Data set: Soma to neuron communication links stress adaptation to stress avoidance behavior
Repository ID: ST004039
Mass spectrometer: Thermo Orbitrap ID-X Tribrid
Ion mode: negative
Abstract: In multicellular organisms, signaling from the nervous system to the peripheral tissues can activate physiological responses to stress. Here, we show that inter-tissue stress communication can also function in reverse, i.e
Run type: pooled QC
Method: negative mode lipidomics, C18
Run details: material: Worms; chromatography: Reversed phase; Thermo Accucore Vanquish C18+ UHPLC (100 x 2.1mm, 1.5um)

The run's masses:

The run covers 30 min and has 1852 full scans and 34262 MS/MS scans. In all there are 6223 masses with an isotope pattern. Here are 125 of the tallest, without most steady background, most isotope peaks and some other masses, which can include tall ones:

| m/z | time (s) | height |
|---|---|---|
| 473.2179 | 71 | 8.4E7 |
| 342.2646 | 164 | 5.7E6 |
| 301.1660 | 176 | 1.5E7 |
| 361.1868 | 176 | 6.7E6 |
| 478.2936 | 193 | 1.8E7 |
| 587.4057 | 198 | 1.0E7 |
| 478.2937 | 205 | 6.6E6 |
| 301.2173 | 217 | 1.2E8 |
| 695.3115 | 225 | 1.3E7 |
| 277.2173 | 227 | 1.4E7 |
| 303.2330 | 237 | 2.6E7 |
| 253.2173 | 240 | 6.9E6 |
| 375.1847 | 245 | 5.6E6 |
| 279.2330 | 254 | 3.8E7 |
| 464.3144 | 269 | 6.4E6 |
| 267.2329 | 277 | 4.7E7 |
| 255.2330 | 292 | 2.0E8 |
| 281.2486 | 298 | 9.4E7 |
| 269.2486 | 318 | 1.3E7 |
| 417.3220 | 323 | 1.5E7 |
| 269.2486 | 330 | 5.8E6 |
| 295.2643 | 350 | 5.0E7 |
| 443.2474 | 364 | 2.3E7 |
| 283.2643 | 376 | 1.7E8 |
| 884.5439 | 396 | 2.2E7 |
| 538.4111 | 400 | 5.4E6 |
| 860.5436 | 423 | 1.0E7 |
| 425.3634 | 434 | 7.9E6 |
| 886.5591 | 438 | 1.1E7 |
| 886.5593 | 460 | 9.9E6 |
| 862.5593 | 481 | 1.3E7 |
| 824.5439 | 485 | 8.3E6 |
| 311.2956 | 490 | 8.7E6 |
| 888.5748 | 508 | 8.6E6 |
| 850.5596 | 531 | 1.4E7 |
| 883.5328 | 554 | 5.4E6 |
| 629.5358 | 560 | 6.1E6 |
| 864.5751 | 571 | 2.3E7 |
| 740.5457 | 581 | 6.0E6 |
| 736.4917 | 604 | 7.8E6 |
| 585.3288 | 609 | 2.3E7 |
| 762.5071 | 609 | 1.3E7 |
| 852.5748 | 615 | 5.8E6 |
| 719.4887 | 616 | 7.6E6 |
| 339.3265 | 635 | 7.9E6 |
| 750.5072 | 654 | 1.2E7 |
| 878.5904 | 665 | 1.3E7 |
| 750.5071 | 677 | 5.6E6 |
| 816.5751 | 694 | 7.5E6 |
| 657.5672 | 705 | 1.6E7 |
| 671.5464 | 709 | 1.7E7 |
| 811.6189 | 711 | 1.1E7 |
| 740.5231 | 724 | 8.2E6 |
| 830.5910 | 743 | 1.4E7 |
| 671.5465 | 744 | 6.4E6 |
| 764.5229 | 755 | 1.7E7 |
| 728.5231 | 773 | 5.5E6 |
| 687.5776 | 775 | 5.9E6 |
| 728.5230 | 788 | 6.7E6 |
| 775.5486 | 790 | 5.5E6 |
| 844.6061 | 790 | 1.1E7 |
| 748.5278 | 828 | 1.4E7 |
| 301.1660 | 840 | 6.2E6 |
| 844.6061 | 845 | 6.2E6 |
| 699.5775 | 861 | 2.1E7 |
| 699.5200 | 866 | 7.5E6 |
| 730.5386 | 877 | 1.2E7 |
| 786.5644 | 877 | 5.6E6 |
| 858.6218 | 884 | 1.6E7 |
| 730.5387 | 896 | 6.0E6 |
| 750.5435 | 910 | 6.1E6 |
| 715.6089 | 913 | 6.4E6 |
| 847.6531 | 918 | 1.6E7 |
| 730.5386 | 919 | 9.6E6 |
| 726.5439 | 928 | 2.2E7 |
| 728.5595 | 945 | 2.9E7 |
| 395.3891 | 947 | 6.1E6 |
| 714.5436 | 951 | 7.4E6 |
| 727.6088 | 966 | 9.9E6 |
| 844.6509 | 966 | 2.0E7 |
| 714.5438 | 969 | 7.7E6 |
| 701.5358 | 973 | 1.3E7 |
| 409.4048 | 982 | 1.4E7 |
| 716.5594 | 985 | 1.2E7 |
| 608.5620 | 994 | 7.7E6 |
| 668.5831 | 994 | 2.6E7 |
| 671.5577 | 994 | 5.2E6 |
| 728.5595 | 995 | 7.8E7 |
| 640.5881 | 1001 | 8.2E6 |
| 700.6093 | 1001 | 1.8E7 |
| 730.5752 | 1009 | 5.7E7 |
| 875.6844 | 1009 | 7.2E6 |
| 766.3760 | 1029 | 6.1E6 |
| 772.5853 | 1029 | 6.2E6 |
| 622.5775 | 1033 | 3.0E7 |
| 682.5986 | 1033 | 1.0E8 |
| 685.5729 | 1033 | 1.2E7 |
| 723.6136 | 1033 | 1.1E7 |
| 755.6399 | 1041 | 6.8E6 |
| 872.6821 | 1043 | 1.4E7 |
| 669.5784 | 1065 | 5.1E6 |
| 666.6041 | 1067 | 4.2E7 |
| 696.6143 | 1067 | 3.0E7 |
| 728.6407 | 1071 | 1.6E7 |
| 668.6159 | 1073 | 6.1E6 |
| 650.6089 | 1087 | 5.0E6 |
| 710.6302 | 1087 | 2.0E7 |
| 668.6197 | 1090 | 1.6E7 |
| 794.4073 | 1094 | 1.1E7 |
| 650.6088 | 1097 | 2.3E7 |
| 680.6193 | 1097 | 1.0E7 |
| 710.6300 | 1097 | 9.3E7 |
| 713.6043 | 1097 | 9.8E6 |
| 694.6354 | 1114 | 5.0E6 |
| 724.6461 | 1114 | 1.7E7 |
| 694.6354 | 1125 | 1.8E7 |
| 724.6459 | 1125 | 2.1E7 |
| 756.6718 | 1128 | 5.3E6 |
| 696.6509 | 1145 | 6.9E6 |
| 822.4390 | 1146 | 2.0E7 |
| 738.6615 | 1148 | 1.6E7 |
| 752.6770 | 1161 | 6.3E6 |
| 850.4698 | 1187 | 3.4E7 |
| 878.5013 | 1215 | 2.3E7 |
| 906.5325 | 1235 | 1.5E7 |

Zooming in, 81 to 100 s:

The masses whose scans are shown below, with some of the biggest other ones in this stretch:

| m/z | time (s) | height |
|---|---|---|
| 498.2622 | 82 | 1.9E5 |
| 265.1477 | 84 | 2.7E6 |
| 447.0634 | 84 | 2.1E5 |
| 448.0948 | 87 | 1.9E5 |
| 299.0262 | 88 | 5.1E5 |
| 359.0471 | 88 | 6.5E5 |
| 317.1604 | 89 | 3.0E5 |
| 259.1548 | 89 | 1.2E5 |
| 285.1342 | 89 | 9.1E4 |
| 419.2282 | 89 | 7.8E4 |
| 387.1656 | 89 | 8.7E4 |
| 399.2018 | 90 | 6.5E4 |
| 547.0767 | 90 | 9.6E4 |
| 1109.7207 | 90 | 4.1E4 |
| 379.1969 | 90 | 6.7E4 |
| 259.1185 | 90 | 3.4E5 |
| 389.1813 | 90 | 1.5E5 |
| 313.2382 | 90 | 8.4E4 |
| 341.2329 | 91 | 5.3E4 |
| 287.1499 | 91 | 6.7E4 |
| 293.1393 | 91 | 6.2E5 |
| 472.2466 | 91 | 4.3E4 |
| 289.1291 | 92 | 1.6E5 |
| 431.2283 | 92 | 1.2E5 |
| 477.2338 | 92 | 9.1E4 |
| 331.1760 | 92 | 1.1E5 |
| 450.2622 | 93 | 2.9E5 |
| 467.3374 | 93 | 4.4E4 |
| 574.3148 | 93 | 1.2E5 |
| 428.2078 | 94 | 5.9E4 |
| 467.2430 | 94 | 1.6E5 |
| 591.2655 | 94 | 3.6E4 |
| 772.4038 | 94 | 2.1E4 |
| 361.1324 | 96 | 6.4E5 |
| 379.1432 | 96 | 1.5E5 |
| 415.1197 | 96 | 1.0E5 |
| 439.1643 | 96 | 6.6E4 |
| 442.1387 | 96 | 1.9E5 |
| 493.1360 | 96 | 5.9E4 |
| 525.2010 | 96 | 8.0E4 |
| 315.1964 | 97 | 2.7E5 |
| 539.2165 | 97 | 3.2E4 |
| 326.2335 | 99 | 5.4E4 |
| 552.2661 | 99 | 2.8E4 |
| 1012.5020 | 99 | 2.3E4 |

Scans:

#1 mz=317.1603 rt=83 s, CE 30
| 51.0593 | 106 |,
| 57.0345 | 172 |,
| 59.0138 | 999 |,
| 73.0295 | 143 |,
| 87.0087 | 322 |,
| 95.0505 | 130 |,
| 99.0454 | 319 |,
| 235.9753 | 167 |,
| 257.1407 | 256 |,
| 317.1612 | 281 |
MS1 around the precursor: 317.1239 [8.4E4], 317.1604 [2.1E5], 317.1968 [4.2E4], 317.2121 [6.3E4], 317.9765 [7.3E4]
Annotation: Composition C15H25O7-; not identified further. (p = 0.92).
Assigned peaks: 317.1612 precursor | 99.0454 C5H7O2- | 95.0505 C6H7O- | 87.0087 C3H3O3- | 73.0295 C3H5O2- | 59.0138 C2H3O2- | 57.0345 C3H5O-

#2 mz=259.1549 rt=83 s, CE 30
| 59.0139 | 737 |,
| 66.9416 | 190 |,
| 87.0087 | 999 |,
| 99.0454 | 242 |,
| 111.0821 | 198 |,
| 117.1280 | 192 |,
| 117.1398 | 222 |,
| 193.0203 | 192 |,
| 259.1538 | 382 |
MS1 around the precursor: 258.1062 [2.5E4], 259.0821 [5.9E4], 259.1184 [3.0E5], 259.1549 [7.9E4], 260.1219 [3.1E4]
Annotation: Composition C13H23O5-; not identified further. (p = 1.00).
Assigned peaks: 259.1538 precursor | 117.1280 C7H17O- (C6H6O4 lost) | 111.0821 C7H11O- (C6H12O4 lost) | 99.0454 C5H7O2- (C8H16O3 lost) | 87.0087 C3H3O3- (C10H20O2 lost) | 59.0139 C2H3O2-

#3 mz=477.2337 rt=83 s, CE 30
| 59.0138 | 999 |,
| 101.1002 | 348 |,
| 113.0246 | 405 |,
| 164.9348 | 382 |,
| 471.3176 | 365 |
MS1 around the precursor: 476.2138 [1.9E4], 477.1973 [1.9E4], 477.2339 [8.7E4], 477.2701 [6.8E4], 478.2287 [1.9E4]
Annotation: Best ion formula, uncertain: C22H37O11-. (p = 0.85) The spectrum may be mixed.
Assigned peaks: 113.0246 C5H5O3- | 59.0138 C2H3O2-

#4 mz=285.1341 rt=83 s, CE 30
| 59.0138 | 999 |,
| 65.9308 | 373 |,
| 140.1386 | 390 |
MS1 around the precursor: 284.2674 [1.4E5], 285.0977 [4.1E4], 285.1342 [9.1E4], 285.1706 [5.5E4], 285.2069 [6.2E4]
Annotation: Best ion formula, uncertain: C14H21O6-. (p = 0.90) The spectrum may be mixed.
Assigned peaks: 59.0138 C2H3O2-

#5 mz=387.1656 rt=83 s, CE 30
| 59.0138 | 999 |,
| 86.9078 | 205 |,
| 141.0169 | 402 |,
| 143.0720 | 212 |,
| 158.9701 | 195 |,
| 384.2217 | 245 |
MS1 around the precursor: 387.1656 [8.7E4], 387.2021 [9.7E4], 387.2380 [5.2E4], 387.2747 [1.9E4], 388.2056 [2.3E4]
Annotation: Best ion formula, uncertain: C18H27O9-. A better scan would help confirm this. (p = 0.88) The spectrum may be mixed.
Assigned peaks: 143.0720 C7H11O3- | 59.0138 C2H3O2-

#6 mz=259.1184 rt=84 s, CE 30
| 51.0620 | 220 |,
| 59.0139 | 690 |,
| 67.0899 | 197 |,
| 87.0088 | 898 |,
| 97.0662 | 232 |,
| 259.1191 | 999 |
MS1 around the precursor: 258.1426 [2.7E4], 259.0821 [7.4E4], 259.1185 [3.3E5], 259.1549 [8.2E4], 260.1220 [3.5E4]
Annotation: Composition C12H19O6-; not identified further. (p = 0.97).
Assigned peaks: 259.1191 precursor | 97.0662 C6H9O- (C6H10O5 lost) | 87.0088 C3H3O3- (C9H16O3 lost) | 59.0139 C2H3O2-

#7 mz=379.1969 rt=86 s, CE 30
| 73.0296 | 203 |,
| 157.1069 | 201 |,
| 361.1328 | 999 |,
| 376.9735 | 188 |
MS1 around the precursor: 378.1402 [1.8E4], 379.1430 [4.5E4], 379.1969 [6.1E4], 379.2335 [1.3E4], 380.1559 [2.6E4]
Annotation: Best ion formula, uncertain: C17H31O9-. This ion alone may not settle the call. Much of the strong signal is not assigned to this ion. The spectrum may be mixed.

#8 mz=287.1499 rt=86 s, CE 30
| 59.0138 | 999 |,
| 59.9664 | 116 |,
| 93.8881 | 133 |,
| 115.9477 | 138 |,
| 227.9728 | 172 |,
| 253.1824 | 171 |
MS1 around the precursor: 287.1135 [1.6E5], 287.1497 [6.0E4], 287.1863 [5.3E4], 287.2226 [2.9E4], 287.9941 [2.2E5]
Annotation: Composition C14H23O6-; not identified further. A better scan would help confirm this. (p = 0.97) The spectrum may be mixed.
Assigned peaks: 59.0138 C2H3O2-

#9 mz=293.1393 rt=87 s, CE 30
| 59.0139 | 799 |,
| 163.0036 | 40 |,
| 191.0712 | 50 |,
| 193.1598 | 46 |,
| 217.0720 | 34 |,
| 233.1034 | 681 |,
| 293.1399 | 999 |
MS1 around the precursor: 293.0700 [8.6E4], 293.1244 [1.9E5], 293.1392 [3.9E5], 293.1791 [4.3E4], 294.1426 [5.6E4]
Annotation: Likely formula C16H22O5 ([M-H]-, ion C16H21O5-). (p = 0.87) The spectrum may be mixed.
Assigned peaks: 293.1399 precursor | 193.1598 C13H21O- (C3O4 lost) | 191.0712 C11H11O3- (C5H10O2 lost) | 59.0139 C2H3O2-

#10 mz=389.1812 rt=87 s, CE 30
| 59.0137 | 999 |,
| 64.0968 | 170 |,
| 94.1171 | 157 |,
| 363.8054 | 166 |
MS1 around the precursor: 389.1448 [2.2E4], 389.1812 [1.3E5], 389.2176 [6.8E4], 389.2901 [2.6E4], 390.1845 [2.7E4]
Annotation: Best ion formula, uncertain: C18H29O9-. (p = 0.85) The spectrum may be mixed.
Assigned peaks: 59.0137 C2H3O2-

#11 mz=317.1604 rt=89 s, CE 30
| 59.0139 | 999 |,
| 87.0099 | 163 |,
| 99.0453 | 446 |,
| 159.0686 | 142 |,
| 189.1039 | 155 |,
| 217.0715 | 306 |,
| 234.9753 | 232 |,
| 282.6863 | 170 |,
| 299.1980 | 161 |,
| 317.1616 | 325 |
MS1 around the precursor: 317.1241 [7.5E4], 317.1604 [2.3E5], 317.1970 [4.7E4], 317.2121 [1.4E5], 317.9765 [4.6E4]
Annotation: Best ion formula, uncertain: C15H25O7-. A better scan would help confirm this. (p = 0.82) The spectrum may be mixed.
Assigned peaks: 317.1616 precursor | 217.0715 C9H13O6- (C6H12O lost) | 99.0453 C5H7O2- | 59.0139 C2H3O2-

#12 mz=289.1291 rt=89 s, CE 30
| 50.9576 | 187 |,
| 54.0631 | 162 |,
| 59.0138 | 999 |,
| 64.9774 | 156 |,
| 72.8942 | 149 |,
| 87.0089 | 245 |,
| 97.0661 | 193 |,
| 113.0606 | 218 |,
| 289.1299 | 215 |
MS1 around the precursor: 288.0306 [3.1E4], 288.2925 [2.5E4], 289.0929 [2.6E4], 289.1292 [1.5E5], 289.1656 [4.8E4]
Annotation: Best ion formula, uncertain: C13H21O7-. (p = 0.77).
Assigned peaks: 289.1299 precursor | 113.0606 C6H9O2- (C7H12O5 lost) | 97.0661 C6H9O- (C7H12O6 lost) | 87.0089 C3H3O3- | 59.0138 C2H3O2-

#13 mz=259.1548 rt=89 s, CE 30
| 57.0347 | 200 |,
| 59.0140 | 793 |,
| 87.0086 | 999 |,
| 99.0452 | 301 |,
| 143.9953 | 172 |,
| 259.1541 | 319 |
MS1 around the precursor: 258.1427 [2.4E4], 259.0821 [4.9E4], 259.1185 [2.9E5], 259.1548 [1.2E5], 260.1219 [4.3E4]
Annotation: Composition C13H23O5-; not identified further. (p = 1.00).
Assigned peaks: 259.1541 precursor | 99.0452 C5H7O2- (C8H16O3 lost) | 87.0086 C3H3O3- (C10H20O2 lost) | 59.0140 C2H3O2- | 57.0347 C3H5O-

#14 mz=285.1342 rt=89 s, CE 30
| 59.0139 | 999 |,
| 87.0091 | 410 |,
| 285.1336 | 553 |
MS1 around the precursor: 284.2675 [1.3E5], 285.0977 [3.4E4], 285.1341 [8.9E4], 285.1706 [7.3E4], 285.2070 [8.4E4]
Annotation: Composition C14H21O6-; not identified further. (p = 0.98).
Assigned peaks: 285.1336 precursor | 87.0091 C3H3O3- (C11H18O3 lost) | 59.0139 C2H3O2-

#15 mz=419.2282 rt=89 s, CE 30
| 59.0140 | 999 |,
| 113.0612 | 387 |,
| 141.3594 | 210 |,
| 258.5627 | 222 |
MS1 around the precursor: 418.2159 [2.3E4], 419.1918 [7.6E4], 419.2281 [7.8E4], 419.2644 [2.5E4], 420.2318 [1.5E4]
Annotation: Best ion formula, uncertain: C20H35O9-. (p = 0.81) The spectrum may be mixed.
Assigned peaks: 113.0612 C6H9O2- | 59.0140 C2H3O2-

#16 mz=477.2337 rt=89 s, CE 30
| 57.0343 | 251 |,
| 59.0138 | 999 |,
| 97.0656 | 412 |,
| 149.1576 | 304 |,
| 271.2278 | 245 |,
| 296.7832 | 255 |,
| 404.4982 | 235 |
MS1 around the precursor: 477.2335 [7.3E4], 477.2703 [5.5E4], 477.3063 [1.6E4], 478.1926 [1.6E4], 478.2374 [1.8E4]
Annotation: Best ion formula, uncertain: C22H37O11-. (p = 0.57) The spectrum may be mixed.
Assigned peaks: 271.2278 C16H31O3- | 97.0656 C6H9O- | 59.0138 C2H3O2- | 57.0343 C3H5O-

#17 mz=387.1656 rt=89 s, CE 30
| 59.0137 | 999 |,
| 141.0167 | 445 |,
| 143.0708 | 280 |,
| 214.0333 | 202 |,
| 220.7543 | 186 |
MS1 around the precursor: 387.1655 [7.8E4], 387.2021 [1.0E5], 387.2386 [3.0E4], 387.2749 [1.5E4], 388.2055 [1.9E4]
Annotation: Composition C18H27O9-; not identified further. (p = 0.90).
Assigned peaks: 143.0708 C7H11O3- | 59.0137 C2H3O2-

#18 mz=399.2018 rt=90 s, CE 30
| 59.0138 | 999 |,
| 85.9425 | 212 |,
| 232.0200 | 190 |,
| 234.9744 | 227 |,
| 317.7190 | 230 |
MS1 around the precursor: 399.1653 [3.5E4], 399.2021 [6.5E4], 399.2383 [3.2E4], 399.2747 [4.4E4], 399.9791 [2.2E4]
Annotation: Best ion formula, uncertain: C20H31O8-. (p = 0.90) The spectrum may be mixed.
Assigned peaks: 59.0138 C2H3O2-

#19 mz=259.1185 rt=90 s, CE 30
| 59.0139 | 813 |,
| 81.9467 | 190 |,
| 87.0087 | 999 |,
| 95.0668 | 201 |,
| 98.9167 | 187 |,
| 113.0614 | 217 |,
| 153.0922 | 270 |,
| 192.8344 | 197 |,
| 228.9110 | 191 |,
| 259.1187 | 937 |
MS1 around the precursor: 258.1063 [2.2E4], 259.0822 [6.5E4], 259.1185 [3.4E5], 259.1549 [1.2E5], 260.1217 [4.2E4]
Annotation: Composition C12H19O6-; not identified further. (p = 0.99).
Assigned peaks: 259.1187 precursor | 153.0922 C9H13O2- (C3H6O4 lost) | 113.0614 C6H9O2- (C6H10O4 lost) | 87.0087 C3H3O3- (C9H16O3 lost) | 59.0139 C2H3O2-

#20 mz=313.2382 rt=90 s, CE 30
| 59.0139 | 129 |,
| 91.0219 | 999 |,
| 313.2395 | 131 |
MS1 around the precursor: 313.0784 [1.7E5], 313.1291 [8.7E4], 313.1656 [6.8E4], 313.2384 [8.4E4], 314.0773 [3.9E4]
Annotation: Best ion formula, uncertain: C18H33O4-. A better scan would help confirm this. Much of the strong signal is not assigned to this ion. The spectrum may be mixed.

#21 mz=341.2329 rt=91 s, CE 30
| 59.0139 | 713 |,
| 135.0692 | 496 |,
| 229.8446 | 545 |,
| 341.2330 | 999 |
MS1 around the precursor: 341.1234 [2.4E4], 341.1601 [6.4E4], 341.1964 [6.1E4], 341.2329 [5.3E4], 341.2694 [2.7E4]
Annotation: Best ion formula, uncertain: C19H33O5-. The spectrum may be mixed.

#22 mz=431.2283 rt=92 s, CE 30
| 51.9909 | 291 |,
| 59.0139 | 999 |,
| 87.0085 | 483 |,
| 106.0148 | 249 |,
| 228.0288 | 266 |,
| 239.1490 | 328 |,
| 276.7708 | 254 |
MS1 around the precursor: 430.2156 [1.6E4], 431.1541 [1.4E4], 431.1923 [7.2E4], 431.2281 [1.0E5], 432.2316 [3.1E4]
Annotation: Composition C21H35O9-; not identified further. A better scan would help confirm this. (p = 0.96) The spectrum may be mixed.
Assigned peaks: 239.1490 C10H23O6- (C11H12O3 lost) | 87.0085 C3H3O3- | 59.0139 C2H3O2-

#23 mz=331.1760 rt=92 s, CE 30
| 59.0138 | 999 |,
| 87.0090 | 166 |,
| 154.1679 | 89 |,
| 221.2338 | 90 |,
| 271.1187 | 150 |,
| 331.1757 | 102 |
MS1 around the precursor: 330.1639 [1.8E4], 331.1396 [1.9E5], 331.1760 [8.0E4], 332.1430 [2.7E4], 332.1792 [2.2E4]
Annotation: Composition C16H27O7-; not identified further. (p = 0.98).
Assigned peaks: 331.1757 precursor | 271.1187 C13H19O6- (C3H8O lost) | 87.0090 C3H3O3- | 59.0138 C2H3O2-

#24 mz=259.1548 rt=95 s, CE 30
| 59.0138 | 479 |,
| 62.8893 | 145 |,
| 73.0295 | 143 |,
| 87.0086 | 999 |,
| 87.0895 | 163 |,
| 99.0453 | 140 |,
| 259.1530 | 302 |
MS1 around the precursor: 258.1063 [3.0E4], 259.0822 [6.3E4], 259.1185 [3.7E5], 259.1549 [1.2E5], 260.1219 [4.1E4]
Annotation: Composition C13H23O5-; not identified further. (p = 1.00).
Assigned peaks: 259.1530 precursor | 99.0453 C5H7O2- (C8H16O3 lost) | 87.0086 C3H3O3- (C10H20O2 lost) | 73.0295 C3H5O2- (C10H18O3 lost) | 59.0138 C2H3O2-

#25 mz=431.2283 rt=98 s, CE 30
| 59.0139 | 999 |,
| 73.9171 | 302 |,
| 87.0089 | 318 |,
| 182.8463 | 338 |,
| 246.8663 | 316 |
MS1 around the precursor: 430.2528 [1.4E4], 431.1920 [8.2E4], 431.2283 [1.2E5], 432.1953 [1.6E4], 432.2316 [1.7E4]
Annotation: Best ion formula, uncertain: C21H35O9-. A better scan would help confirm this. (p = 0.88).
Assigned peaks: 87.0089 C3H3O3- | 59.0139 C2H3O2-

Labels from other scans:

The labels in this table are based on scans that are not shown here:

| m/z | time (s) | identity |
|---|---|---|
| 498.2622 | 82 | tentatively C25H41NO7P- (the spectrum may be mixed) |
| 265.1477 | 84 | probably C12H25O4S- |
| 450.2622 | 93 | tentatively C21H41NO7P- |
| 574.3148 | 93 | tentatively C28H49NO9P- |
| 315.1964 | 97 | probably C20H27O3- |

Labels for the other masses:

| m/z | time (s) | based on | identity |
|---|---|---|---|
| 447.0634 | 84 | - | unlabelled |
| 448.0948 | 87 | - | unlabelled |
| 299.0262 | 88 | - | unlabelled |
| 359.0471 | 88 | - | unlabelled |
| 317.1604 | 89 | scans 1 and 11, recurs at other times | C15H25O7- (perhaps background, or a peak's tail) |
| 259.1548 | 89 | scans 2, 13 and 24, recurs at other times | C13H23O5- (perhaps background, or a peak's tail) |
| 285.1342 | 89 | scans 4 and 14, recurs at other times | tentatively C14H21O6- (the spectrum may be mixed) (perhaps background, or a peak's tail) |
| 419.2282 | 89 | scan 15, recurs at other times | tentatively C20H35O9- (the spectrum may be mixed) (perhaps background, or a peak's tail) |
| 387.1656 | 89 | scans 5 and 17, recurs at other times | tentatively C18H27O9- (the spectrum may be mixed) (perhaps background, or a peak's tail) |
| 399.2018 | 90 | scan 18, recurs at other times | tentatively C20H31O8- (the spectrum may be mixed) (perhaps background, or a peak's tail) |
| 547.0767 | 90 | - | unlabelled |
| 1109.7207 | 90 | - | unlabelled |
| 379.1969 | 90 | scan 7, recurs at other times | tentatively C17H31O9- (the spectrum may be mixed) (perhaps background, or a peak's tail) |
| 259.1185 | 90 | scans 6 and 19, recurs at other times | C12H19O6- (perhaps background, or a peak's tail) |
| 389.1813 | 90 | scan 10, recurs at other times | tentatively C18H29O9- (the spectrum may be mixed) (perhaps background, or a peak's tail) |
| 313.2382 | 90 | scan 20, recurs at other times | tentatively C18H33O4- (the spectrum may be mixed) (perhaps background, or a peak's tail) |
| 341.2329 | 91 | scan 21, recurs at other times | tentatively C19H33O5- (the spectrum may be mixed) (perhaps background, or a peak's tail) |
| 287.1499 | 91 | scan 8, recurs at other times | probably C14H23O6- (the spectrum may be mixed) (perhaps background, or a peak's tail) |
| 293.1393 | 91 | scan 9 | probably C16H22O5 [M-H]- (the spectrum may be mixed) |
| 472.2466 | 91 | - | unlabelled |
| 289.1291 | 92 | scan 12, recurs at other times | tentatively C13H21O7- (perhaps background, or a peak's tail) |
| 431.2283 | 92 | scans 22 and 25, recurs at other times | probably C21H35O9- (the spectrum may be mixed) (perhaps background, or a peak's tail) |
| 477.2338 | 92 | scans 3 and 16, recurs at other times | tentatively C22H37O11- (the spectrum may be mixed) (perhaps background, or a peak's tail) |
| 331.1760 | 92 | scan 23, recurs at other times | C16H27O7- (perhaps background, or a peak's tail) |
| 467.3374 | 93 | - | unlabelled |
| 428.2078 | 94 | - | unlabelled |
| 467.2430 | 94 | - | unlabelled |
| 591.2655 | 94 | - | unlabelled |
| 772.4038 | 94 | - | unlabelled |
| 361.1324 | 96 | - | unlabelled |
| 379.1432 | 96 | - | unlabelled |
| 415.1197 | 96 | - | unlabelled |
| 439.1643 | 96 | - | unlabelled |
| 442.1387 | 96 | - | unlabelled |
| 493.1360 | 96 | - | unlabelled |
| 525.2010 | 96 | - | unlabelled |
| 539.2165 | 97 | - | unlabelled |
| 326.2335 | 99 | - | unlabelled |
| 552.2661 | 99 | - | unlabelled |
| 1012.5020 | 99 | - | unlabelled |